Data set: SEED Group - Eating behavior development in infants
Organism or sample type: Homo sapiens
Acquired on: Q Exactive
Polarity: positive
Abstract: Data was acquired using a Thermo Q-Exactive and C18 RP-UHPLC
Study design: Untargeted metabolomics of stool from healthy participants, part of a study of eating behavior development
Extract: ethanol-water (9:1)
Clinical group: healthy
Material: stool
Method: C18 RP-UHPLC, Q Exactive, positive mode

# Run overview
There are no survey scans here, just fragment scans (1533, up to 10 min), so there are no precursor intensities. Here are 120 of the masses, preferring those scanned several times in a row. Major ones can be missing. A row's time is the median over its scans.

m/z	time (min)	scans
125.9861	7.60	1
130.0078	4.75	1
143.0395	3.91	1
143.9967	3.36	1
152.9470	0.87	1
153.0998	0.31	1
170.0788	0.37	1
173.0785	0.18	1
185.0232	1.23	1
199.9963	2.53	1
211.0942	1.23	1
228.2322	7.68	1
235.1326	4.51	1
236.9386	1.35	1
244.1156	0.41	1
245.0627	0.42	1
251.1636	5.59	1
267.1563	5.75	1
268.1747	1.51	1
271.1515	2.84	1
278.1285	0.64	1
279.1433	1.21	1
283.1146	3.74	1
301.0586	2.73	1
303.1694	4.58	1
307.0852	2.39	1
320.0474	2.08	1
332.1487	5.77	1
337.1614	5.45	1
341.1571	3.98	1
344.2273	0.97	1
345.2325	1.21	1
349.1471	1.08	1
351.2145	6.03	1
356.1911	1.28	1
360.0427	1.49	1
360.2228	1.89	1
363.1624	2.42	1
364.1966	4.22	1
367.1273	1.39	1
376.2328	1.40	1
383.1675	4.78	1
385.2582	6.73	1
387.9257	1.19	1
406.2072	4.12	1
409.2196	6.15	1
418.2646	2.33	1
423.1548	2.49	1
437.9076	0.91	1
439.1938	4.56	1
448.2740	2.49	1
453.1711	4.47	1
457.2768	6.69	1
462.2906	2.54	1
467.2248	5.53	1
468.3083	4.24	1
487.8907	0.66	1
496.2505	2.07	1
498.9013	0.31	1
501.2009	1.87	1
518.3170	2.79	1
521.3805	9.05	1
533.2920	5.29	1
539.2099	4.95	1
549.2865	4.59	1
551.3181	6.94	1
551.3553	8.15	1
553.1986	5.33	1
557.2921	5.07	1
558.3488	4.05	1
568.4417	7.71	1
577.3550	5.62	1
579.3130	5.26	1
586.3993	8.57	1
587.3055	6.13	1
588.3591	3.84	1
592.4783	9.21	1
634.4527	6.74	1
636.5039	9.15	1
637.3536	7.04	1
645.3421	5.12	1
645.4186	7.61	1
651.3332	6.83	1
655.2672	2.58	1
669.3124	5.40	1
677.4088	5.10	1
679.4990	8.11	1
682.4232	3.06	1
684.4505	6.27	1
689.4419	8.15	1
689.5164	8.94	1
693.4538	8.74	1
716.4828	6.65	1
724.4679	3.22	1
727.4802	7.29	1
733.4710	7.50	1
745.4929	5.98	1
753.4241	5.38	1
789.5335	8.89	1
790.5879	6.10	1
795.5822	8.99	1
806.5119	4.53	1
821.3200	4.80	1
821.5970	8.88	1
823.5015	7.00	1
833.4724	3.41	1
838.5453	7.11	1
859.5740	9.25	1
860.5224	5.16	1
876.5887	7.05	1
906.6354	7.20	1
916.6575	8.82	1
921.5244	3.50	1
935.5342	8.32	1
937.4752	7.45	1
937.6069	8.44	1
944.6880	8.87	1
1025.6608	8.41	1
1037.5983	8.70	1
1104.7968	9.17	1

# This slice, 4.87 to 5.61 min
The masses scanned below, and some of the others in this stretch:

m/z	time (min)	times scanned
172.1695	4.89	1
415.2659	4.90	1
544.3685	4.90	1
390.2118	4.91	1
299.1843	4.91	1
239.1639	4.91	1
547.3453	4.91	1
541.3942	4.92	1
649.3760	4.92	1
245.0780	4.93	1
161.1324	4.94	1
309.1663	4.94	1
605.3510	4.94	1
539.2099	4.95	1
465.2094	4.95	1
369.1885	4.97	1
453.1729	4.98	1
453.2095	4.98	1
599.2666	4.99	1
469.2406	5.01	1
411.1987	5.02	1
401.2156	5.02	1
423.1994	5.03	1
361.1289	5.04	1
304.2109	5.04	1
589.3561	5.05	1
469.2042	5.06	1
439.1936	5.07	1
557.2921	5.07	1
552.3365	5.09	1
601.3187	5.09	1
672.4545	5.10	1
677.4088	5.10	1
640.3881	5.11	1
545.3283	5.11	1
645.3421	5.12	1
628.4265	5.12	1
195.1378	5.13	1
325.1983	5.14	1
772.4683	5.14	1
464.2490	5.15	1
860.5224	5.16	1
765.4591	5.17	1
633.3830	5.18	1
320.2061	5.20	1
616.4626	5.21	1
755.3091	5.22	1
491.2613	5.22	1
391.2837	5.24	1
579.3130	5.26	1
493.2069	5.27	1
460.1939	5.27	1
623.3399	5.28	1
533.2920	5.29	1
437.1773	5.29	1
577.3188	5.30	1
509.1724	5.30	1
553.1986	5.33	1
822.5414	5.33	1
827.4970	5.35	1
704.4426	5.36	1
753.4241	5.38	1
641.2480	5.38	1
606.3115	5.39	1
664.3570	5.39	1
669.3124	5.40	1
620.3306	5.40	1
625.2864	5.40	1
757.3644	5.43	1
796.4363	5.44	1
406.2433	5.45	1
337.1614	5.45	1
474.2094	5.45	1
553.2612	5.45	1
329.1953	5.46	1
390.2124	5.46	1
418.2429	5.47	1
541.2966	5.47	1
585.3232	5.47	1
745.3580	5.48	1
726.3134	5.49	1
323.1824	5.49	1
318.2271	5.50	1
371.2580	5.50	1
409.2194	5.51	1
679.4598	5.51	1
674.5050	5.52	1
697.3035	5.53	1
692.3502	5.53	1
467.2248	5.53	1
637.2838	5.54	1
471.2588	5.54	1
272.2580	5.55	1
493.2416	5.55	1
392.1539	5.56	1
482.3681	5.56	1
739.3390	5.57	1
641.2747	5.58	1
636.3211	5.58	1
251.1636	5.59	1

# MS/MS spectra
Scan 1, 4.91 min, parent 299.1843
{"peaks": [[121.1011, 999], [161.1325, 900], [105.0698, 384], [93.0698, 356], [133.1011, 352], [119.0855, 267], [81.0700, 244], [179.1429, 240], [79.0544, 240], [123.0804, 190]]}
C16H27O5+; most likely C16H26O5 as [M+H]+. No structure assigned. Confidence 0.75.
Peak formulas, by exact mass: 79.0544 C6H7+; 81.0700 C6H9+; 93.0698 C7H9+; 105.0698 C8H9+ (loss of C8H18O5); 119.0855 C9H11+ (loss of C7H16O5); 121.1011 C9H13+ (loss of C7H14O5); 123.0804 C8H11O+ (loss of C8H16O4); 161.1325 C12H17+ (loss of C4H10O5); 179.1429 C12H19O+ (loss of C4H8O4)

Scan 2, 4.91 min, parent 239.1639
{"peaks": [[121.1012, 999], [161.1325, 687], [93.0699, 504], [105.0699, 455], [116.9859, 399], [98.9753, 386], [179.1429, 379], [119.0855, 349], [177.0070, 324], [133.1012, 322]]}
C14H23O3+; most likely C14H22O3 as [M+H]+. No structure assigned. Confidence 0.89.
Peak formulas, by exact mass: 93.0699 C7H9+ (loss of C7H14O3); 105.0699 C8H9+ (loss of C6H14O3); 119.0855 C9H11+ (loss of C5H12O3); 121.1012 C9H13+ (loss of C5H10O3); 161.1325 C12H17+ (loss of C2H6O3); 179.1429 C12H19O+ (loss of C2H4O2)

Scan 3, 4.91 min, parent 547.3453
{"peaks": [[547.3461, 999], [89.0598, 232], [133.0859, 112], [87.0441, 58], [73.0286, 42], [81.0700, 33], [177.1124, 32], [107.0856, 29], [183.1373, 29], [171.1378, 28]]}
Tentative composition C26H52NaO10+. This ion alone may not settle the call. Confidence 0.74.
Peak formulas, by exact mass: 73.0286 C3H5O2+; 81.0700 C6H9+; 87.0441 C4H7O2+; 89.0598 C4H9O2+; 107.0856 C8H11+; 171.1378 C10H19O2+; 177.1124 C8H17O4+; 183.1373 C11H19O2+; 547.3461 C26H52NaO10+ precursor

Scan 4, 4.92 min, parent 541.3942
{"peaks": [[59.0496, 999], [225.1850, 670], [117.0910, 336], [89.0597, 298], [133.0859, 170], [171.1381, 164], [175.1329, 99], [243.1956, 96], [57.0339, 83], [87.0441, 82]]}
Likely PPG (9), CC(O)COC(C)COC(C)COC(C)COC(C)COC(C)COC(C)COC(C)COC(C)CO (C27H56O10, [M+H]+). Confidence 0.86.
Peak formulas, by exact mass: 57.0339 C3H5O+; 59.0496 C3H7O+; 87.0441 C4H7O2+; 89.0597 C4H9O2+ from *COC(C)CO; 117.0910 C6H13O2+; 171.1381 C10H19O2+; 175.1329 C9H19O3+; 225.1850 C14H25O2+; 243.1956 C14H27O3+
Chance of each structure for C27H56O10 [M+H]+: PPG (9), CC(O)COC(C)COC(C)COC(C)COC(C)COC(C)COC(C)COC(C)COC(C)CO 0.86; none of these 0.14

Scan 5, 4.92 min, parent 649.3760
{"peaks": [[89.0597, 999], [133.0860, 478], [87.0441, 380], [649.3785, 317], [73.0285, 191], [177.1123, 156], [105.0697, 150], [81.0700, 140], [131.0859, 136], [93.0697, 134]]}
C30H58NaO13+; most likely C30H58O13 as [M+Na]+. No structure assigned. This ion alone may not settle the call. Confidence 0.73.
Peak formulas, by exact mass: 73.0285 C3H5O2+; 81.0700 C6H9+; 87.0441 C4H7O2+; 89.0597 C4H9O2+; 93.0697 C7H9+; 105.0697 C8H9+; 131.0859 C10H11+; 177.1123 C8H17O4+; 649.3785 C30H58NaO13+ precursor

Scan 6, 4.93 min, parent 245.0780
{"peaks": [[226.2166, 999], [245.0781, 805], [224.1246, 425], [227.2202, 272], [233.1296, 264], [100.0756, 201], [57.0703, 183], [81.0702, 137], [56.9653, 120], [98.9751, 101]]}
Tentative composition C12H14NaO4+. This scan alone may not settle the call. Some main peaks are unassigned, so the spectrum may be mixed.

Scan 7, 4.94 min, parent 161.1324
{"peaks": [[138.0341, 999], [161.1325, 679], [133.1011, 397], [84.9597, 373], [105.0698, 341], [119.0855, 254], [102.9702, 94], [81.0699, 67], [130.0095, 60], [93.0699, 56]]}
Tentative composition C12H17+.

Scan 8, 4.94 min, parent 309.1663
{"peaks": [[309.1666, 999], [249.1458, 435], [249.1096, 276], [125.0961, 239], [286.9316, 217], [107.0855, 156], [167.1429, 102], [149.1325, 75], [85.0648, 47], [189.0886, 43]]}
Tentative composition C15H26NaO5+. This scan alone may not settle the call. Confidence 0.68.
Peak formulas, by exact mass: 85.0648 C5H9O+; 107.0855 C8H11+; 125.0961 C8H13O+ (loss of C7H13NaO4); 149.1325 C11H17+ (loss of C4H9NaO5); 167.1429 C11H19O+ (loss of C4H7NaO4); 189.0886 C10H14NaO2+ (loss of C5H12O3); 249.1096 C12H18NaO4+ (loss of C3H8O); 249.1458 C13H22NaO3+ (loss of C2H4O2); 309.1666 C15H26NaO5+ precursor

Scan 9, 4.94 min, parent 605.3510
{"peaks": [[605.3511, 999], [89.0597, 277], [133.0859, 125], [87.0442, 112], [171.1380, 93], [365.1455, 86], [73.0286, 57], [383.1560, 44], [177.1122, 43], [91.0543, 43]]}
Tentative composition C28H54NaO12+. The call may need more than this one scan. Confidence 0.71.
Peak formulas, by exact mass: 73.0286 C3H5O2+; 87.0442 C4H7O2+; 89.0597 C4H9O2+; 91.0543 C7H7+; 171.1380 C10H19O2+; 177.1122 C8H17O4+; 365.1455 C15H25O10+; 383.1560 C15H27O11+; 605.3511 C28H54NaO12+ precursor
Chance of each structure for C28H54O12 [M+Na]+: CCCCCCCCCC(=O)OCCOCCOCCOCCOCCOCCOCCOCCOCC(=O)O 0.45; none of these 0.55

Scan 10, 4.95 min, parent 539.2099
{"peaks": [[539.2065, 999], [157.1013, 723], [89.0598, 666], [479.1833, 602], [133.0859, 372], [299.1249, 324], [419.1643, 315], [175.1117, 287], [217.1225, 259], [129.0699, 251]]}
Small ions: 157.1013 C12H13+, 129.0699 C10H9+, 89.0598 C4H9O2+. No confident formula. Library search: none.

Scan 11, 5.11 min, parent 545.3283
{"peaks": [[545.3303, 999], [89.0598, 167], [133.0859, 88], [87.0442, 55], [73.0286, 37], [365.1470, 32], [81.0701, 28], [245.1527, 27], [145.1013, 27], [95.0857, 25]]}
C26H50NaO10+; most likely C26H50O10 as [M+Na]+. No structure assigned. This ion alone may not settle the call. Confidence 0.75.
Peak formulas, by exact mass: 73.0286 C3H5O2+; 81.0701 C6H9+; 87.0442 C4H7O2+; 89.0598 C4H9O2+; 95.0857 C7H11+; 145.1013 C11H13+; 245.1527 C16H21O2+; 545.3303 C26H50NaO10+ precursor

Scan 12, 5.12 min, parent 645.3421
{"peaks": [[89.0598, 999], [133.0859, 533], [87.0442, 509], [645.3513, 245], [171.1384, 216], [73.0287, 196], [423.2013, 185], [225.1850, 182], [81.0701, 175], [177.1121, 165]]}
Formula candidates: C39H49O8+ 0.56. The first would be C39H48O8 as [M+H]+. If C39H49O8+: peaks explained: 423.2013 C22H31O8+, 225.1850 C14H25O2+, 171.1384 C10H19O2+, 87.0442 C4H7O2+, 81.0701 C6H9+, 73.0287 C3H5O2+. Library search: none.

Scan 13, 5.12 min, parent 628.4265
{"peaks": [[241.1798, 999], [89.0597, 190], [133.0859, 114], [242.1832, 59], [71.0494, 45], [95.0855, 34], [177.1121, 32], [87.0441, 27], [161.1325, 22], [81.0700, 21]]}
C30H62NO12+; most likely C30H58O12 as [M+NH4]+. No structure assigned. Confidence 0.85.
Peak formulas, by exact mass: 71.0494 C4H7O+; 89.0597 C4H9O2+; 241.1798 C14H25O3+

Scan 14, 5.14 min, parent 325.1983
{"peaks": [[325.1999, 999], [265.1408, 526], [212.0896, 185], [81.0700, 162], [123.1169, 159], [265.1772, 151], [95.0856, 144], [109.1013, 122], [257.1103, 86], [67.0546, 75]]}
C16H30NaO5+; most likely C16H30O5 as [M+Na]+. No structure assigned. Confidence 0.77.
Peak formulas, by exact mass: 67.0546 C5H7+; 81.0700 C6H9+; 95.0856 C7H11+; 109.1013 C8H13+; 123.1169 C9H15+; 265.1408 C13H22NaO4+ (loss of C3H8O); 265.1772 C14H26NaO3+ (loss of C2H4O2); 325.1999 C16H30NaO5+ precursor

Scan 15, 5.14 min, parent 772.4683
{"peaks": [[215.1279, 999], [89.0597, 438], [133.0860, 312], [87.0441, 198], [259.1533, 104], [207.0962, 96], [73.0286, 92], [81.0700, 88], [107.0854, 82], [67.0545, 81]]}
Small ions: 107.0854 C8H11+, 89.0597 C4H9O2+, 87.0441 C4H7O2+, 81.0700 C6H9+, 73.0286 C3H5O2+, 67.0545 C5H7+. No confident formula. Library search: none.

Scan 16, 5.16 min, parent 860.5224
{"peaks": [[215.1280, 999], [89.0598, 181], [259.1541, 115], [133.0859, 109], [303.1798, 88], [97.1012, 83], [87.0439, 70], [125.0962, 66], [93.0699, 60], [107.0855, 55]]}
C40H78NO18+; most likely C40H74O18 as [M+NH4]+. No structure assigned. Confidence 0.76.
Peak formulas, by exact mass: 87.0439 C4H7O2+; 89.0598 C4H9O2+; 93.0699 C7H9+; 97.1012 C7H13+; 107.0855 C8H11+; 125.0962 C8H13O+; 215.1280 C11H19O4+; 259.1541 C13H23O5+; 303.1798 C15H27O6+
Chance of each structure for C40H74O18 [M+NH4]+: O=C(O)CCCCCCCC(=O)OCCOCCOCCOCCOCCOCCOCCOCCOCCOCCOCCOC(=O)CCCCCCCC(=O)O (in silico) 0.16; none of these 0.84

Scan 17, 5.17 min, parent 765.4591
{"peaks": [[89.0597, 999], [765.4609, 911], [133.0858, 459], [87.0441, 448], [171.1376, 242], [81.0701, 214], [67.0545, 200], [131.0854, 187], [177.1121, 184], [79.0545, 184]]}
C36H70NaO15+; most likely C36H70O15 as [M+Na]+. No structure assigned. This ion alone may not settle the call. Confidence 0.74.
Peak formulas, by exact mass: 67.0545 C5H7+; 79.0545 C6H7+; 81.0701 C6H9+; 87.0441 C4H7O2+; 89.0597 C4H9O2+; 131.0854 C10H11+; 171.1376 C10H19O2+; 177.1121 C8H17O4+; 765.4609 C36H70NaO15+ precursor

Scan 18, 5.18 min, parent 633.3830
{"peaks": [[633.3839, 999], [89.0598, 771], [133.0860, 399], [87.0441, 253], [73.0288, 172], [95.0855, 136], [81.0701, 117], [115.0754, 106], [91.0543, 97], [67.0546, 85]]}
Appears at about the same time as scan 13, and the two masses fit one molecule, C30H58O12, as [M+NH4]+ there and [M+Na]+ here. That would make the ion C30H58NaO12+.
Peak formulas, by exact mass: 67.0546 C5H7+; 73.0288 C3H5O2+; 81.0701 C6H9+; 87.0441 C4H7O2+; 89.0598 C4H9O2+; 91.0543 C7H7+; 95.0855 C7H11+; 115.0754 C6H11O2+; 633.3839 C30H58NaO12+ precursor

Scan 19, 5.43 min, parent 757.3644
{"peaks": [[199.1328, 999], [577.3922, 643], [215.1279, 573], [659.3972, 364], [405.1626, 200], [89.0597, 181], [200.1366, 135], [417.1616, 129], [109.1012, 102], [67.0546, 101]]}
Small ions: 109.1012 C8H13+, 89.0597 C4H9O2+, 67.0546 C5H7+. No confident formula. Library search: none.

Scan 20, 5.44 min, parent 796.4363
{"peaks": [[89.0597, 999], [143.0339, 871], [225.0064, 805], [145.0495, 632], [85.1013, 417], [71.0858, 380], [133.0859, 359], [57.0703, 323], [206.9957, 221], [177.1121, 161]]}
Small ions: 145.0495 C6H9O4+, 143.0339 C6H7O4+, 89.0597 C4H9O2+, 85.1013 C6H13+, 71.0858 C5H11+, 57.0703 C4H9+. No confident formula. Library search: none.

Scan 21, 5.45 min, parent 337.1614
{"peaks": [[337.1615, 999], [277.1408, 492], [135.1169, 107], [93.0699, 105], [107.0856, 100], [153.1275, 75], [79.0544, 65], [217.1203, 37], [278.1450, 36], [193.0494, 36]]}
C16H26NaO6+; most likely C16H26O6 as [M+Na]+. No structure assigned. Confidence 0.73.
Peak formulas, by exact mass: 79.0544 C6H7+; 93.0699 C7H9+; 107.0856 C8H11+; 135.1169 C10H15+; 153.1275 C10H17O+ (loss of C6H9NaO5); 217.1203 C12H18NaO2+ (loss of C4H8O4); 277.1408 C14H22NaO4+ (loss of C2H4O2); 337.1615 C16H26NaO6+ precursor
Chance of each structure for C16H26O6 [M+Na]+: CC(=O)OCC(C)C1CC(OC(C)=O)C(C)C1COC(C)=O 0.24; CC(=O)OCC1(C)CCCC(OC(C)=O)C1(C)COC(C)=O 0.11; CC(=O)OC1CC(C)(C(C)C)CC(OC(C)=O)C1OC(C)=O 0.08; CC(=O)OCC(OC(C)=O)C(C)(C)C(C=C(C)C)OC(C)=O 0.08; none of these 0.49

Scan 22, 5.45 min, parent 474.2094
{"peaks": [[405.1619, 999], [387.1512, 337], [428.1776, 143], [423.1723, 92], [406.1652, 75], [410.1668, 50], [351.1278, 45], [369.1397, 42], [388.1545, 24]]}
Formula candidates: C18H37NO11P+ 0.14. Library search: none.

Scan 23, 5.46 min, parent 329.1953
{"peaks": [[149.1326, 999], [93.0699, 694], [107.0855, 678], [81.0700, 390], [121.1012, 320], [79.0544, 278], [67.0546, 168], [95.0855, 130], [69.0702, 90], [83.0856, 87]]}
C17H29O6+; most likely C17H28O6 as [M+H]+. No structure assigned. Confidence 0.87. Likely class: Carboxylic acids and derivatives.
Peak formulas, by exact mass: 67.0546 C5H7+; 69.0702 C5H9+; 79.0544 C6H7+; 81.0700 C6H9+; 83.0856 C6H11+; 93.0699 C7H9+; 95.0855 C7H11+; 107.0855 C8H11+; 121.1012 C9H13+; 149.1326 C11H17+ (loss of C6H12O6)

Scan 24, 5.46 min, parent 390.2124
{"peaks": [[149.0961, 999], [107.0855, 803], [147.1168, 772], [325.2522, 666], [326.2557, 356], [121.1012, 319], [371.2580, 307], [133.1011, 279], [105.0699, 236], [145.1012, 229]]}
C18H32NO8+; most likely C18H28O8 as [M+NH4]+. No structure assigned. This scan alone may not settle the call. Confidence 0.92.
Peak formulas, by exact mass: 105.0699 C8H9+; 107.0855 C8H11+; 121.1012 C9H13+; 145.1012 C11H13+; 147.1168 C11H15+; 149.0961 C10H13O+

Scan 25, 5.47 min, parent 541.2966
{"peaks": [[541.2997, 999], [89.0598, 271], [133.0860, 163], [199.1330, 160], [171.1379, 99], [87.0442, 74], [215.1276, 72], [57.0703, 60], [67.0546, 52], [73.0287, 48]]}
C26H46NaO10+; most likely C26H46O10 as [M+Na]+. No structure assigned. This ion alone may not settle the call. Confidence 0.73.
Peak formulas, by exact mass: 57.0703 C4H9+; 67.0546 C5H7+; 73.0287 C3H5O2+; 87.0442 C4H7O2+; 89.0598 C4H9O2+; 171.1379 C10H19O2+; 199.1330 C11H19O3+; 215.1276 C11H19O4+; 541.2997 C26H46NaO10+ precursor

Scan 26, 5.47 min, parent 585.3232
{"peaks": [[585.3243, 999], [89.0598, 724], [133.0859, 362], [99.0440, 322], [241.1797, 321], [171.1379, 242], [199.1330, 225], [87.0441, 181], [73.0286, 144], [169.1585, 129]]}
Tentative composition C26H45N6O9+. The call may need more than this one scan. Confidence 0.62.
Peak formulas, by exact mass: 73.0286 C3H5O2+; 87.0441 C4H7O2+; 89.0598 C4H9O2+; 99.0440 C5H7O2+; 169.1585 C11H21O+; 171.1379 C10H19O2+; 199.1330 C11H19O3+; 241.1797 C14H25O3+; 585.3243 C26H45N6O9+ precursor

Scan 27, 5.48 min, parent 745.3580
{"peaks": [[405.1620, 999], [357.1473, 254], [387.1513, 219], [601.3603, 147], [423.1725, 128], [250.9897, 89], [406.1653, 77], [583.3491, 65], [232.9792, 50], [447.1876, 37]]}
No confident formula. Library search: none.

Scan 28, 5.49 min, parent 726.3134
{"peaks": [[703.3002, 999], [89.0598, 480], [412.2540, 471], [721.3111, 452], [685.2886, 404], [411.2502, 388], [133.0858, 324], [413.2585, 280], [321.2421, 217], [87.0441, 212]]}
Small ions: 89.0598 C4H9O2+, 87.0441 C4H7O2+. No confident formula. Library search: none.

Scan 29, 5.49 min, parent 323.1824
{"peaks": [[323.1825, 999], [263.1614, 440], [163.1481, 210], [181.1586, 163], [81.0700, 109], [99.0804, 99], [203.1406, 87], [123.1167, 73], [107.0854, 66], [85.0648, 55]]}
C16H28NaO5+; most likely C16H28O5 as [M+Na]+. No structure assigned. Confidence 0.78.
Peak formulas, by exact mass: 81.0700 C6H9+; 85.0648 C5H9O+; 99.0804 C6H11O+; 107.0854 C8H11+; 123.1167 C9H15+; 163.1481 C12H19+ (loss of C4H9NaO5); 181.1586 C12H21O+ (loss of C4H7NaO4); 203.1406 C12H20NaO+ (loss of C4H8O4); 263.1614 C14H24NaO3+ (loss of C2H4O2); 323.1825 C16H28NaO5+ precursor

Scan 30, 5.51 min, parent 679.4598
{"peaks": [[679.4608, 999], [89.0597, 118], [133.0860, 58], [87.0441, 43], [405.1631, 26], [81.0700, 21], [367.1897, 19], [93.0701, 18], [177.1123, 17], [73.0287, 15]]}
[M+Na]+ of C33H68O12; best candidate, uncertain: PPG (11), CC(O)COC(C)COC(C)COC(C)COC(C)COC(C)COC(C)COC(C)COC(C)COC(C)COC(C)CO. This ion alone may not settle the call. Confidence 0.61.
Peak formulas, by exact mass: 73.0287 C3H5O2+; 81.0700 C6H9+; 87.0441 C4H7O2+; 89.0597 C4H9O2+; 93.0701 C7H9+; 177.1123 C8H17O4+; 679.4608 C33H68NaO12+ precursor

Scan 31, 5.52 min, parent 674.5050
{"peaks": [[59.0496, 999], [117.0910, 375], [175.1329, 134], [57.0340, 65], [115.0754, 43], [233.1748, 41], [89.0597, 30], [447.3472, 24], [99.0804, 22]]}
Appears at about the same time as scan 30, and the two masses fit one molecule, C33H68O12, as [M+Na]+ there and [M+NH4]+ here. C33H68O12, seen as [M+NH4]+; assigned to PPG (11), CC(O)COC(C)COC(C)COC(C)COC(C)COC(C)COC(C)COC(C)COC(C)COC(C)COC(C)CO. Confidence 0.94.
Peak formulas, by exact mass: 57.0340 C3H5O+; 59.0496 C3H7O+; 115.0754 C6H11O2+; 117.0910 C6H13O2+; 175.1329 C9H19O3+; 233.1748 C12H25O4+
Chance of each structure for C33H68O12 [M+NH4]+: PPG (11), CC(O)COC(C)COC(C)COC(C)COC(C)COC(C)COC(C)COC(C)COC(C)COC(C)COC(C)CO 0.94; none of these 0.06

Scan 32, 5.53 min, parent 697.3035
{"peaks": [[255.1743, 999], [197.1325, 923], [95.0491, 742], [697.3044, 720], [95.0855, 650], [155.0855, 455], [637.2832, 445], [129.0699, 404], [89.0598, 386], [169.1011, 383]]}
Mass differences fit C2H4O2 to 637.2832. Small ions: 169.1011 C13H13+, 155.0855 C12H11+, 129.0699 C10H9+, 95.0855 C7H11+, 95.0491 C6H7O+, 89.0598 C4H9O2+. Formula candidates: C27H54O18P+ 0.27; C32H50NaO15+ 0.14. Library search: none.

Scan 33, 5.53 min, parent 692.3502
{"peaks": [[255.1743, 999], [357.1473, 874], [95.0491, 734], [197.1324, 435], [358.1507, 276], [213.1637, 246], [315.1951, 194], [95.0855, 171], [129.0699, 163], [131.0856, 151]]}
Small ions: 131.0856 C10H11+, 129.0699 C10H9+, 95.0855 C7H11+, 95.0491 C6H7O+. Formula candidates: C32H54NO15+ 0.16. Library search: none.

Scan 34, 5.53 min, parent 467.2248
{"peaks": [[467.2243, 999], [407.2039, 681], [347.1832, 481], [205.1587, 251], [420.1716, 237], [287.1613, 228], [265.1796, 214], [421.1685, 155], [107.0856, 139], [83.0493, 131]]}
C22H36NaO9+; most likely C22H36O9 as [M+Na]+. No structure assigned. Confidence 0.87.
Peak formulas, by exact mass: 83.0493 C5H7O+; 107.0856 C8H11+; 205.1587 C14H21O+; 265.1796 C16H25O3+; 287.1613 C16H24NaO3+ (loss of C6H12O6); 347.1832 C18H28NaO5+ (loss of C4H8O4); 407.2039 C20H32NaO7+ (loss of C2H4O2); 467.2243 C22H36NaO9+ precursor

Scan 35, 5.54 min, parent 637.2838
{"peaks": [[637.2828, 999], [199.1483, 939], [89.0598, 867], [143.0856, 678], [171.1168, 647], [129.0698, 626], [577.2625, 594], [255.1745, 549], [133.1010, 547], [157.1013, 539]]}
Tentative composition C30H46NaO13+. Confidence 0.56.
Peak formulas, by exact mass: 89.0598 C4H9O2+; 129.0698 C10H9+; 143.0856 C11H11+; 157.1013 C12H13+; 171.1168 C13H15+; 199.1483 C15H19+; 255.1745 C18H23O+; 577.2625 C28H42NaO11+ (loss of C2H4O2); 637.2828 C30H46NaO13+ precursor

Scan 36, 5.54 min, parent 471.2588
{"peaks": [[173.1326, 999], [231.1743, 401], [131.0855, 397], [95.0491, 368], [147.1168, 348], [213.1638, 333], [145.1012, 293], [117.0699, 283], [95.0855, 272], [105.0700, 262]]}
Tentative composition C24H39O9+. Confidence 0.62.
Peak formulas, by exact mass: 95.0491 C6H7O+; 95.0855 C7H11+; 105.0700 C8H9+; 117.0699 C9H9+; 131.0855 C10H11+; 145.1012 C11H13+; 147.1168 C11H15+; 173.1326 C13H17+; 213.1638 C16H21+; 231.1743 C16H23O+

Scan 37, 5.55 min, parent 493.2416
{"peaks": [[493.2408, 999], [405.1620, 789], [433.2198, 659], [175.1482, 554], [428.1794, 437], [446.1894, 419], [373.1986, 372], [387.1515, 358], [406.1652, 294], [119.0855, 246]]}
C24H38NaO9+; most likely C24H38O9 as [M+Na]+. No structure assigned. Confidence 0.90.
Peak formulas, by exact mass: 119.0855 C9H11+; 175.1482 C13H19+; 373.1986 C20H30NaO5+ (loss of C4H8O4); 433.2198 C22H34NaO7+ (loss of C2H4O2); 493.2408 C24H38NaO9+ precursor

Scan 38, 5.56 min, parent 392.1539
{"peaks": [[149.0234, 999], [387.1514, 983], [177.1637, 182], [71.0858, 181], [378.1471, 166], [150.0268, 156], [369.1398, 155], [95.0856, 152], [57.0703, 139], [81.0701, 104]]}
Small ions: 95.0856 C7H11+, 81.0701 C6H9+, 71.0858 C5H11+, 57.0703 C4H9+. No confident formula. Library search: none.

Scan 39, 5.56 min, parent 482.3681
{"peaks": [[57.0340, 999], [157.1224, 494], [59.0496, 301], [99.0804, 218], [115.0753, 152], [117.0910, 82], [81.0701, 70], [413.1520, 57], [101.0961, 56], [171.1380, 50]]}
C24H52NO8+; most likely C24H48O8 as [M+NH4]+. No structure assigned. Confidence 0.88.
Peak formulas, by exact mass: 57.0340 C3H5O+; 59.0496 C3H7O+; 81.0701 C6H9+; 99.0804 C6H11O+; 101.0961 C6H13O+; 115.0753 C6H11O2+; 117.0910 C6H13O2+; 157.1224 C9H17O2+; 171.1380 C10H19O2+
Chance of each structure for C24H48O8 [M+NH4]+: C=CCOCC(C)OCC(C)OCC(C)OCC(C)OCC(C)OCC(C)OCC(C)O (in silico) 0.10; 1,5,9,13,17,21,25,29-octaoxacyclodotriacontane, C1COCCCOCCCOCCCOCCCOCCCOCCCOCCCOC1 0.08; none of these 0.82

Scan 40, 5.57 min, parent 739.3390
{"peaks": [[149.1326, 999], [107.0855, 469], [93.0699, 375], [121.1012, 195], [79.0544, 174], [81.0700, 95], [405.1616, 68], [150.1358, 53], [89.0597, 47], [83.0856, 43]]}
Formula candidates: C33H55O18+ 0.76; C44H52O8P+ 0.10. The first would be C33H54O18 as [M+H]+. If C33H55O18+: assigned ions: 405.1616 C14H29O13+, 149.1326 C11H17+, 121.1012 C9H13+, 107.0855 C8H11+, 93.0699 C7H9+, 89.0597 C4H9O2+, 83.0856 C6H11+, 81.0700 C6H9+, 79.0544 C6H7+. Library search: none.

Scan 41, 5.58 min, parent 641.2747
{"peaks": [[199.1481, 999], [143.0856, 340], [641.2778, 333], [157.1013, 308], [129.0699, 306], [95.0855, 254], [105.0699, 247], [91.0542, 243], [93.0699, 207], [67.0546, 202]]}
Formula candidates: C38H41O9+ 0.59; C26H45N2O16+ 0.28. The first would be C38H40O9 as [M+H]+. If C38H41O9+: assigned product ions: 199.1481 C15H19+, 157.1013 C12H13+, 143.0856 C11H11+, 129.0699 C10H9+, 105.0699 C8H9+, 95.0855 C7H11+, 93.0699 C7H9+, 91.0542 C7H7+, 67.0546 C5H7+. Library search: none.

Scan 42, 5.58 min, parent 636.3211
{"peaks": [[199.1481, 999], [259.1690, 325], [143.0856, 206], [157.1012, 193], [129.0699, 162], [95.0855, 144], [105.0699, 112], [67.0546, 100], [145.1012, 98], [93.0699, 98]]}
Small ions: 157.1012 C12H13+, 145.1012 C11H13+, 143.0856 C11H11+, 129.0699 C10H9+, 105.0699 C8H9+, 95.0855 C7H11+, 93.0699 C7H9+, 67.0546 C5H7+. Formula candidates: C29H50NO14+ 0.38. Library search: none.

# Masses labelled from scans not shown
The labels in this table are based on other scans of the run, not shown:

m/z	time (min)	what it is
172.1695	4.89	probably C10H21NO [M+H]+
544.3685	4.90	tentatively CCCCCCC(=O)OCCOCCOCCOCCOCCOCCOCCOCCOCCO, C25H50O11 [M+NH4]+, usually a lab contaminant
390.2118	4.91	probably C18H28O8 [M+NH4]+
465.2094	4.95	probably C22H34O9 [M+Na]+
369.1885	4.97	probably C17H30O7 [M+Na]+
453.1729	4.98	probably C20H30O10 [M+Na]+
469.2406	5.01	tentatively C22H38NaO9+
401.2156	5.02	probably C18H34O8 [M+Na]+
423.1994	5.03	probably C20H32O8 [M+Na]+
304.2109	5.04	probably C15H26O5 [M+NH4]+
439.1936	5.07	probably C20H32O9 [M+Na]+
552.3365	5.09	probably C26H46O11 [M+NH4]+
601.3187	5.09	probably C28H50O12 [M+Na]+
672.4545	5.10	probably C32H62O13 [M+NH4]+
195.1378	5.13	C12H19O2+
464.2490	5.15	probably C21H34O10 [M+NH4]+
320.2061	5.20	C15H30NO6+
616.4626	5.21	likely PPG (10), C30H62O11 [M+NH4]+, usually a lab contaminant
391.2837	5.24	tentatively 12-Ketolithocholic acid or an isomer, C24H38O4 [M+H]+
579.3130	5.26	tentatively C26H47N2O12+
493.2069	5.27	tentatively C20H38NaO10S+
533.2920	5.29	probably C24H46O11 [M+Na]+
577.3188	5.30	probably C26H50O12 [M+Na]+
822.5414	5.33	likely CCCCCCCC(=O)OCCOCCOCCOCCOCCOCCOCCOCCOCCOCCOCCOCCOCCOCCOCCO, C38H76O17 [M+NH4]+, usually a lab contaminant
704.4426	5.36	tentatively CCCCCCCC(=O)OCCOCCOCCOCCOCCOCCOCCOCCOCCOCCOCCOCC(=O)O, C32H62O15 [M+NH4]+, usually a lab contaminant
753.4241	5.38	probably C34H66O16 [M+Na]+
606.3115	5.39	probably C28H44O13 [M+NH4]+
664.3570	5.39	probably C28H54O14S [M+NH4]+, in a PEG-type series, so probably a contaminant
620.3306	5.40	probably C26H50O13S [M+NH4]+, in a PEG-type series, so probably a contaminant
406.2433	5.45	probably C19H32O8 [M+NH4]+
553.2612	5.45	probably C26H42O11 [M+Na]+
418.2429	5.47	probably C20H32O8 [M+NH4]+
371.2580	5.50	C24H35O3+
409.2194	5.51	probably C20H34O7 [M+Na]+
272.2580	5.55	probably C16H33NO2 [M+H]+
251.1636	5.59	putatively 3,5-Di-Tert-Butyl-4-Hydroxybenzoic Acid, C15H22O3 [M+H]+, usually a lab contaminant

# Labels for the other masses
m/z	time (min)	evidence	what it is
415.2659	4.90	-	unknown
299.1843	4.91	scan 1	probably C16H26O5 [M+H]+
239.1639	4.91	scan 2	probably C14H22O3 [M+H]+
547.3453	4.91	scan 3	tentatively C26H52NaO10+
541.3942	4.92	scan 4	likely PPG (9), C27H56O10 [M+H]+, usually a lab contaminant
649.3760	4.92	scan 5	probably C30H58O13 [M+Na]+
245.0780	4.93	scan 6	tentatively C12H14NaO4+ (the spectrum may be mixed)
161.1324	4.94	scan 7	tentatively C12H17+
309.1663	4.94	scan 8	tentatively C15H26NaO5+
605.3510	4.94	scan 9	tentatively C28H54NaO12+
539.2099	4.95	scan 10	unknown
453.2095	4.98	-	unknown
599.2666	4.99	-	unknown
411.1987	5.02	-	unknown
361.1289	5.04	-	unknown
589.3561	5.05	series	likely an ethoxylated polymer, one of a series 44.026 Da apart in neutral mass
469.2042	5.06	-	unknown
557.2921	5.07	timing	probably [M+Na]+ of the molecule that gives 552.3365 (C26H46O11)
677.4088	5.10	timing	probably [M+Na]+ of the molecule that gives 672.4545 (C32H62O13)
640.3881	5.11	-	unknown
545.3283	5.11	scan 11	probably C26H50O10 [M+Na]+, in a PEG-type series, so probably a contaminant
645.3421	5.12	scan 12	unknown
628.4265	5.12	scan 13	probably C30H58O12 [M+NH4]+
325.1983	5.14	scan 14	probably C16H30O5 [M+Na]+
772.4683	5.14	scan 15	unknown
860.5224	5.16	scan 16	probably C40H74O18 [M+NH4]+
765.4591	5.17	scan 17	probably C36H70O15 [M+Na]+, in a PEG-type series, so probably a contaminant
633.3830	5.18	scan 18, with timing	probably [M+Na]+ of the molecule that gives 628.4265 (C30H58O12)
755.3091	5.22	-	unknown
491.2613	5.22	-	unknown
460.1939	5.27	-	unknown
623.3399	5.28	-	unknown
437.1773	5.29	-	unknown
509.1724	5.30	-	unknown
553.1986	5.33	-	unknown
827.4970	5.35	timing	probably [M+Na]+ of the molecule that gives 822.5414 (C38H76O17), usually a lab contaminant
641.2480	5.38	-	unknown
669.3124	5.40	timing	probably [M+Na]+ of the molecule that gives 664.3570 (C28H54O14S), in a PEG-type series, so probably a contaminant
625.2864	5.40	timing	probably [M+Na]+ of the molecule that gives 620.3306 (C26H50O13S), in a PEG-type series, so probably a contaminant
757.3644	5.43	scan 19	unknown
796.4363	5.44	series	likely an ethoxylated polymer, one of a series 44.026 Da apart in neutral mass
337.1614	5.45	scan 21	probably C16H26O6 [M+Na]+
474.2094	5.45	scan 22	unknown
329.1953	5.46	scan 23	probably C17H28O6 [M+H]+
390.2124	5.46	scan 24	probably C18H28O8 [M+NH4]+
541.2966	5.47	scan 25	probably C26H46O10 [M+Na]+
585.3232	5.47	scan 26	tentatively C26H45N6O9+
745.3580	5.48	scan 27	unknown
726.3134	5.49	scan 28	unknown
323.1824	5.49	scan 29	probably C16H28O5 [M+Na]+
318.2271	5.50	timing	probably [M+NH4]+ of the molecule that gives 323.1824 (C16H28O5)
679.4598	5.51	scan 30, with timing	probably [M+Na]+ of the molecule that gives 674.5050 (PPG (11)), usually a lab contaminant
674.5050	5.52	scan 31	PPG (11), C33H68O12 [M+NH4]+, usually a lab contaminant
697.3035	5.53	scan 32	unknown
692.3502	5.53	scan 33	unknown
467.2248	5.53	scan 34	probably C22H36O9 [M+Na]+
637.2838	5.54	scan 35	tentatively C30H46NaO13+
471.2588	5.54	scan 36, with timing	probably [M+H]+ of the molecule that gives 493.2416 (C24H38O9)
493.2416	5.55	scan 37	probably C24H38O9 [M+Na]+
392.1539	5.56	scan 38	unknown
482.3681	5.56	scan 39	probably C24H48O8 [M+NH4]+
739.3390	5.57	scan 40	unknown
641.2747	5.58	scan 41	unknown
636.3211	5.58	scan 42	unknown

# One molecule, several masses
- At 5.09 min, 2 masses probably come from one molecule, C26H46O11: 552.3365 [M+NH4]+ and 557.2921 [M+Na]+.
- At 5.10 min, 2 masses probably come from one molecule, C32H62O13: 672.4545 [M+NH4]+ and 677.4088 [M+Na]+.
- At 5.12 min, 2 masses probably come from one molecule, C30H58O12: 628.4265 [M+NH4]+ and 633.3830 [M+Na]+.
- At 5.33 min, 2 masses probably come from one molecule, likely CCCCCCCC(=O)OCCOCCOCCOCCOCCOCCOCCOCCOCCOCCOCCOCCOCCOCCOCCO (C38H76O17), usually a lab contaminant: 822.5414 [M+NH4]+ and 827.4970 [M+Na]+.
- At 5.39 min, 2 masses probably come from one molecule, C28H54O14S, in a PEG-type series, so probably a contaminant: 664.3570 [M+NH4]+ and 669.3124 [M+Na]+.
- At 5.40 min, 2 masses probably come from one molecule, C26H50O13S, in a PEG-type series, so probably a contaminant: 620.3306 [M+NH4]+ and 625.2864 [M+Na]+.
- At 5.49 min, 2 masses probably come from one molecule, C16H28O5: 323.1824 [M+Na]+ and 318.2271 [M+NH4]+.
- At 5.52 min, 2 masses probably come from one molecule, PPG (11) (C33H68O12), usually a lab contaminant: 674.5050 [M+NH4]+ and 679.4598 [M+Na]+.
- At 5.55 min, 2 masses probably come from one molecule, C24H38O9: 493.2416 [M+Na]+ and 471.2588 [M+H]+.